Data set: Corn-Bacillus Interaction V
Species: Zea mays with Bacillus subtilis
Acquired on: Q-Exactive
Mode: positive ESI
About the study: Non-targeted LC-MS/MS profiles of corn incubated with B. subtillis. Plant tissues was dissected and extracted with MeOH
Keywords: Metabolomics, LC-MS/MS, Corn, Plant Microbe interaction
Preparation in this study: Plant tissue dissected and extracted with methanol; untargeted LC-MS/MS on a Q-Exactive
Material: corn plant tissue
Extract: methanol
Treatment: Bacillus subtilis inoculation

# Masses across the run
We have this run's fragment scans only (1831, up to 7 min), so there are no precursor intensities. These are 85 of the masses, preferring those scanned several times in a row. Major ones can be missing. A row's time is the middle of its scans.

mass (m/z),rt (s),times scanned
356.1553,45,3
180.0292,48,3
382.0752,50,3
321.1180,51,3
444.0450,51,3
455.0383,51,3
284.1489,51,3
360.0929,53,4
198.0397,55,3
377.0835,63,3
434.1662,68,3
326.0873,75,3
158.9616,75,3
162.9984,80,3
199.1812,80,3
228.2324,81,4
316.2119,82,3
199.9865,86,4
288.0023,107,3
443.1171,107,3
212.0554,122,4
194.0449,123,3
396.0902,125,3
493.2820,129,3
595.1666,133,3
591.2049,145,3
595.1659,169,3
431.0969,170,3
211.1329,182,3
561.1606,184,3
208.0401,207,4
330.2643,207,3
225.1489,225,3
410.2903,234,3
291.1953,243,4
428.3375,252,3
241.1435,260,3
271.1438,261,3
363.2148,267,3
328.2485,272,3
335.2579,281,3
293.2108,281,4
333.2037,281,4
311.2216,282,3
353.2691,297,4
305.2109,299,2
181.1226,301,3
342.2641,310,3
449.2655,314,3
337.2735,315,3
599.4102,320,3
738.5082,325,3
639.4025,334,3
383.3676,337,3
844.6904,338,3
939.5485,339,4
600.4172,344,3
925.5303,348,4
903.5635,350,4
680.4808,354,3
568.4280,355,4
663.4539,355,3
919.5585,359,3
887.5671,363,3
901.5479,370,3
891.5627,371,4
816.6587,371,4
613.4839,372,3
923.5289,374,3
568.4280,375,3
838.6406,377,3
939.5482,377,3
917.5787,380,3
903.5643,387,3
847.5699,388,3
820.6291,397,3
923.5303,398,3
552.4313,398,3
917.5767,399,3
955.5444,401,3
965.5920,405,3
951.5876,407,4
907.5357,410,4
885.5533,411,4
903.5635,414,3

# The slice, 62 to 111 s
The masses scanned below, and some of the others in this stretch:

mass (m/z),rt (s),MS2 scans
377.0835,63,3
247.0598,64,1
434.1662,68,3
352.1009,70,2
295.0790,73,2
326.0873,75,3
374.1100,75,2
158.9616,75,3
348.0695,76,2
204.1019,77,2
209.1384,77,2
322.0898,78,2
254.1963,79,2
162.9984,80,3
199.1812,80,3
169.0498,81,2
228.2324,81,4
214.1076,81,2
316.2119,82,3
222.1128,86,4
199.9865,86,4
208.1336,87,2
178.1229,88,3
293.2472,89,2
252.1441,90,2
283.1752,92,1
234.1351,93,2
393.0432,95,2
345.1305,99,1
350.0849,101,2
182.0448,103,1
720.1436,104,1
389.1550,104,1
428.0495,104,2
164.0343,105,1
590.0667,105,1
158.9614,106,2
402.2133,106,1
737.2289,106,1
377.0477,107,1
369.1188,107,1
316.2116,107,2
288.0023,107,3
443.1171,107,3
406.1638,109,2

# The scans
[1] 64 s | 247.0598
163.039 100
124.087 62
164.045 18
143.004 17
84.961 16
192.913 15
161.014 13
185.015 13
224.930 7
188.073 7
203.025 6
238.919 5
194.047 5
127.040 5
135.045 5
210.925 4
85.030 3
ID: C13H11O5+; most likely C13H10O5 as [M+H]+. No structure assigned. Some main peaks are unassigned, so the spectrum may be mixed.

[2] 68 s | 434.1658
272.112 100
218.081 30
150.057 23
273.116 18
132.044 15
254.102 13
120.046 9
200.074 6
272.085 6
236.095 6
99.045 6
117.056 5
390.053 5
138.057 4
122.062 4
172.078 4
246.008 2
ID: Neutral losses: C6H10O5 to 272.112, C6H12O6 to 254.102. No confident formula. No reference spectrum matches.

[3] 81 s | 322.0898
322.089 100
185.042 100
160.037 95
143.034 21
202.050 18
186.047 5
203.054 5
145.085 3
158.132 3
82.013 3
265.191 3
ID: C13H17NNaO7+; most likely C13H17NO7 as [M+Na]+. No structure assigned. (p = 0.99).
Ranked candidates for C13H17NO7 [M+Na]+: 36% anthraniloyl-O-glucose, Nc1ccccc1C(=O)OC1OC(CO)C(O)C(O)C1O; 7% O=C(O)c1ccccc1NC1OC(CO)C(O)C(O)C1O; 57% not listed
Peak assignments: m/z 143.034 C6H7O4+; m/z 160.037 C7H7NNaO2+; m/z 185.042 C6H10NaO5+; m/z 202.050 C11H8NO3+; m/z 322.089 C13H17NNaO7+ (precursor)

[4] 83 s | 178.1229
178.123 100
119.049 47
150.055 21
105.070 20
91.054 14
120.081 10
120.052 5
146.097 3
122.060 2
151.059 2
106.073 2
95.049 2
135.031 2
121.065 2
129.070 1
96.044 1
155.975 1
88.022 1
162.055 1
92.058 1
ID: Ion formula C11H16NO+; adduct and structure open. (p = 0.96).
Peak assignments: m/z 91.054 C7H7+ loss of C4H9NO; m/z 105.070 C8H9+ loss of C3H7NO; m/z 119.049 C8H7O+ loss of C3H9N; m/z 120.081 C8H10N+ loss of C3H6O; m/z 122.060 C7H8NO+ loss of C4H8; m/z 146.097 C10H12N+ loss of CH4O; m/z 178.123 C11H16NO+ (precursor)

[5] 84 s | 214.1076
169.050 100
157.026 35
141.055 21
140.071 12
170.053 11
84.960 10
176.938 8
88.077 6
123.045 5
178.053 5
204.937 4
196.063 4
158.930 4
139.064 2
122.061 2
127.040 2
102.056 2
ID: Ion formula C10H16NO4+; adduct and structure open. (p = 1.00).
Ranked candidates for C10H12O4 [M+NH4]+: 22% Maltyl isobutyrate, Cc1occc(=O)c1OC(=O)C(C)C; 78% not listed
Peak assignments: m/z 141.055 C7H9O3+ loss of C3H7NO; m/z 169.050 C8H9O4+ loss of C2H7N

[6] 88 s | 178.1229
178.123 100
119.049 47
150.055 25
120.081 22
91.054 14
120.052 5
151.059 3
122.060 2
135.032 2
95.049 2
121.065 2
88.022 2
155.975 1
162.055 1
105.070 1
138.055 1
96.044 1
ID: Ion formula C11H16NO+; adduct and structure open. (p = 0.96).
Peak assignments: m/z 91.054 C7H7+ loss of C4H9NO; m/z 95.049 C6H7O+ loss of C5H9N; m/z 119.049 C8H7O+ loss of C3H9N; m/z 120.081 C8H10N+ loss of C3H6O; m/z 122.060 C7H8NO+ loss of C4H8; m/z 178.123 C11H16NO+ (precursor)

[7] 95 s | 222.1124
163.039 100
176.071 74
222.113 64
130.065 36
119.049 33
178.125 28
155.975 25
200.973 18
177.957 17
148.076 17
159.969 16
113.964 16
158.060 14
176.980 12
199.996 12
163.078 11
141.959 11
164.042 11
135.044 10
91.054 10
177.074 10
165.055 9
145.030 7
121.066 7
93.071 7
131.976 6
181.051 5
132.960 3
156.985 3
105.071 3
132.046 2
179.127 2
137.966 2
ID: Ion formula C12H16NO3+; adduct and structure open. (p = 0.97).
Peak assignments: m/z 91.054 C7H7+; m/z 93.071 C7H9+; m/z 119.049 C8H7O+; m/z 130.065 C9H8N+ loss of C3H8O3; m/z 135.044 C8H7O2+ loss of C4H9NO; m/z 148.076 C9H10NO+ loss of C3H6O2; m/z 158.060 C10H8NO+; m/z 163.039 C9H7O3+ loss of C3H9N; m/z 165.055 C9H9O3+ loss of C3H7N; m/z 176.071 C10H10NO2+ loss of C2H6O; m/z 222.113 C12H16NO3+ (precursor)

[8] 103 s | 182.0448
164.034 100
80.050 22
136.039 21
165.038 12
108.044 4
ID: [M+H]+ of C8H7NO4. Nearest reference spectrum DIBOA, O=C1C(O)Oc2ccccc2N1O; the fit is partial, so an isomer is as likely. Compound class: Organoheterocyclic compounds > Benzoxazines.
Peak assignments: m/z 80.050 C5H6N+; m/z 108.044 C6H6NO+ loss of C2H2O3; m/z 136.039 C7H6NO2+ loss of CH2O2; m/z 164.034 C8H6NO3+ loss of H2O

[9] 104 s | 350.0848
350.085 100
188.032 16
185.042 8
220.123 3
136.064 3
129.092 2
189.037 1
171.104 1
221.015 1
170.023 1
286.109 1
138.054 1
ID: C14H17NNaO8+; most likely C14H17NO8 as [M+Na]+. No structure assigned. (p = 0.96).
Peak assignments: m/z 129.092 C7H13O2+; m/z 185.042 C6H10NaO5+; m/z 188.032 C8H7NNaO3+; m/z 350.085 C14H17NNaO8+ (precursor)

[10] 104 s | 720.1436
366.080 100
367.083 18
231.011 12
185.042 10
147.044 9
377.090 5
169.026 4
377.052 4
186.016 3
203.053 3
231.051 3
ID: Tentative formulas, best first: C22H35NNaO24+, score 0.20. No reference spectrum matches.

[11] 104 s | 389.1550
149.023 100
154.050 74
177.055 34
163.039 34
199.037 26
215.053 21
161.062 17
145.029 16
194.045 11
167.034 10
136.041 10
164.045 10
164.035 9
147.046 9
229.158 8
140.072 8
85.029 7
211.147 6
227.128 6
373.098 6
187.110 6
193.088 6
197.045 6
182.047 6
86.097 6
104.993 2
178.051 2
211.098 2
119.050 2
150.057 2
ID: Fragments with one fitting formula: 154.050 C7H8NO3+, 86.097 C5H12N+, 85.029 C4H5O2+. No confident formula. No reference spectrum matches.

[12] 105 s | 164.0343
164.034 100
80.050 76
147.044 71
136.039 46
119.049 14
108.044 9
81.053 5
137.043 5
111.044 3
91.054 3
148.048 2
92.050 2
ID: Comes out with scan 8, and the two masses fit one molecule, C8H7NO4, as [M+H]+ there and [M+H-H2O]+ here. So this ion is probably C8H6NO3+.
Peak assignments: m/z 80.050 C5H6N+ loss of C3O3; m/z 108.044 C6H6NO+ loss of C2O2; m/z 136.039 C7H6NO2+ loss of CO; m/z 164.034 C8H6NO3+ (precursor)

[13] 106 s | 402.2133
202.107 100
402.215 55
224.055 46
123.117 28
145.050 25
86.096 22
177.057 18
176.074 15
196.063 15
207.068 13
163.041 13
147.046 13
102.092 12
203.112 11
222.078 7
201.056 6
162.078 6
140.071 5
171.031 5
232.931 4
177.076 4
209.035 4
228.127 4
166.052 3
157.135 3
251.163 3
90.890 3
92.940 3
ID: Fragments with one fitting formula: 145.050 C6H9O4+, 123.117 C9H15+, 86.096 C5H12N+. Possible markers: 86.096 (leucine or isoleucine immonium). No confident formula. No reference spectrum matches.

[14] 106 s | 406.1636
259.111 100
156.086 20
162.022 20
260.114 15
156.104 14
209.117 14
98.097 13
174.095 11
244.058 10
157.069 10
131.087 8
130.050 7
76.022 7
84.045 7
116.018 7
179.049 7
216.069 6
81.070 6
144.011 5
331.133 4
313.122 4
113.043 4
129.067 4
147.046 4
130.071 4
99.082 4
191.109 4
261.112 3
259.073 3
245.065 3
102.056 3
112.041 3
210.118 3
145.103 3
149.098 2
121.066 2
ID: C16H28N3O7S+; most likely C16H27N3O7S as [M+H]+. No structure assigned. (p = 0.83). Class: Carboxylic acids and derivatives. This scan alone may not settle the call.
Ranked candidates for C16H27N3O7S [M+H]+: 30% CCCC(CC=O)SCC(NC(=O)CCC(N)C(=O)O)C(=O)NCC(=O)O; 70% not listed
Peak assignments: m/z 76.022 C2H6NS+; m/z 81.070 C6H9+; m/z 84.045 C4H6NO+; m/z 98.097 C6H12N+; m/z 130.050 C5H8NO3+; m/z 144.011 C5H6NO2S+; m/z 157.069 C8H13OS+; m/z 162.022 C5H8NO3S+; m/z 174.095 C8H16NOS+; m/z 209.117 C12H17O3+; m/z 216.069 C9H14NO3S+; m/z 259.111 C11H19N2O3S+; m/z 331.133 C14H23N2O5S+ loss of C2H5NO2

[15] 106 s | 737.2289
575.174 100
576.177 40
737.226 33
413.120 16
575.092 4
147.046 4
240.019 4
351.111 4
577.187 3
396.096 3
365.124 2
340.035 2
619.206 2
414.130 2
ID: C32H42NaO18+; most likely C32H42O18 as [M+Na]+. No structure assigned. (p = 0.80).
Peak assignments: m/z 413.120 C20H22NaO8+; m/z 575.174 C26H32NaO13+; m/z 737.226 C32H42NaO18+ (precursor)

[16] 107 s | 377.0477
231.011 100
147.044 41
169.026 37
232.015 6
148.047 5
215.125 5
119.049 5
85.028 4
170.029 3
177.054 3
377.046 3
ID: [M+Na]+ of C15H14O10; best candidate, uncertain: O=C(O)CC(O)(C(=O)O)C(OC(=O)C=Cc1ccc(O)cc1)C(=O)O. (p = 0.61).
Ranked candidates for C15H14O10 [M+Na]+: 61% O=C(O)CC(O)(C(=O)O)C(OC(=O)C=Cc1ccc(O)cc1)C(=O)O; 39% not listed
Peak assignments: m/z 119.049 C8H7O+; m/z 147.044 C9H7O2+; m/z 169.026 C9H6NaO2+; m/z 231.011 C6H8NaO8+; m/z 377.046 C15H14NaO10+ (precursor)

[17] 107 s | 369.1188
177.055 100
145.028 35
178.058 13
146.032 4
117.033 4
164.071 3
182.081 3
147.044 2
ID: Tentative formulas, best first: C18H17N4O5+, score 0.11. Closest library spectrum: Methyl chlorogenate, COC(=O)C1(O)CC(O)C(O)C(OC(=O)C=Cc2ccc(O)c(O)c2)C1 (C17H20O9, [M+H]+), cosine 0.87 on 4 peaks; too weak to name it.

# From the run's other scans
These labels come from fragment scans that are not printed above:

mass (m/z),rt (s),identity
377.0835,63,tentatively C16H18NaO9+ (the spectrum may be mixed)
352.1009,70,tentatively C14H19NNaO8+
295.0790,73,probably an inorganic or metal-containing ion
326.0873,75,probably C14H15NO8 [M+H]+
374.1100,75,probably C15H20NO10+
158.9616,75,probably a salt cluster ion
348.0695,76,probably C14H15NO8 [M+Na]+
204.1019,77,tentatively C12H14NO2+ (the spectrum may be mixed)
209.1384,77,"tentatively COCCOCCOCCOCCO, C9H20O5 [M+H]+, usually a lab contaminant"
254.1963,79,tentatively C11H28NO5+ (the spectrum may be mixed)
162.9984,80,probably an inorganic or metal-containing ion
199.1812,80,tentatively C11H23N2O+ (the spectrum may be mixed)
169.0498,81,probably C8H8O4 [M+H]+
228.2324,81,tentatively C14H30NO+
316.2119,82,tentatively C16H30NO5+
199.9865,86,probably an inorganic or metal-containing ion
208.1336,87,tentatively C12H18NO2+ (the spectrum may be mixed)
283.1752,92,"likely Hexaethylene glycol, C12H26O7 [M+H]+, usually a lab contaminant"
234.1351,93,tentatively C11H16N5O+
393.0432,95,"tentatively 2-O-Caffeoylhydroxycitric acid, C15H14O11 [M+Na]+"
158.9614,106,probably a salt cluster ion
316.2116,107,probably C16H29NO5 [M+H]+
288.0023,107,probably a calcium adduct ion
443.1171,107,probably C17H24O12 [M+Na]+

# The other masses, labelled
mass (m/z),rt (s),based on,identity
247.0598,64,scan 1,probably C13H10O5 [M+H]+ (the spectrum may be mixed)
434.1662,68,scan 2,not assigned
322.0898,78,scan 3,probably C13H17NO7 [M+Na]+
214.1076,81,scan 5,C10H16NO4+
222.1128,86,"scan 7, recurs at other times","C12H16NO3+ (perhaps background, or a peak's tail)"
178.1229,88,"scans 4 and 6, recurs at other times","C11H16NO+ (perhaps background, or a peak's tail)"
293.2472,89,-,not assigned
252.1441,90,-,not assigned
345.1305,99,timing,probably [M+NH4]+ of the molecule that gives 350.0849 (C14H17NO8)
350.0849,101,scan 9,probably C14H17NO8 [M+Na]+
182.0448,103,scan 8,"tentatively DIBOA or an isomer, C8H7NO4 [M+H]+"
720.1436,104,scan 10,not assigned
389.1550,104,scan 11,not assigned
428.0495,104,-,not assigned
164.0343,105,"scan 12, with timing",probably [M+H-H2O]+ of the molecule that gives 182.0448 (tentatively DIBOA or an isomer)
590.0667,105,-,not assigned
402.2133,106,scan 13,not assigned
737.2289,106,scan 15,probably C32H42O18 [M+Na]+
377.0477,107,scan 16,"tentatively O=C(O)CC(O)(C(=O)O)C(OC(=O)C=Cc1ccc(O)cc1)C(=O)O, C15H14O10 [M+Na]+"
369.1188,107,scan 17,not assigned
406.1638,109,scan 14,probably C16H27N3O7S [M+H]+

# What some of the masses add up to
- At 101 s, 2 masses probably come from one molecule, C14H17NO8: 350.0849 [M+Na]+ and 345.1305 [M+NH4]+.
- At 103 s, 2 masses probably come from one molecule, tentatively DIBOA or an isomer (C8H7NO4): 182.0448 [M+H]+ and 164.0343 [M+H-H2O]+.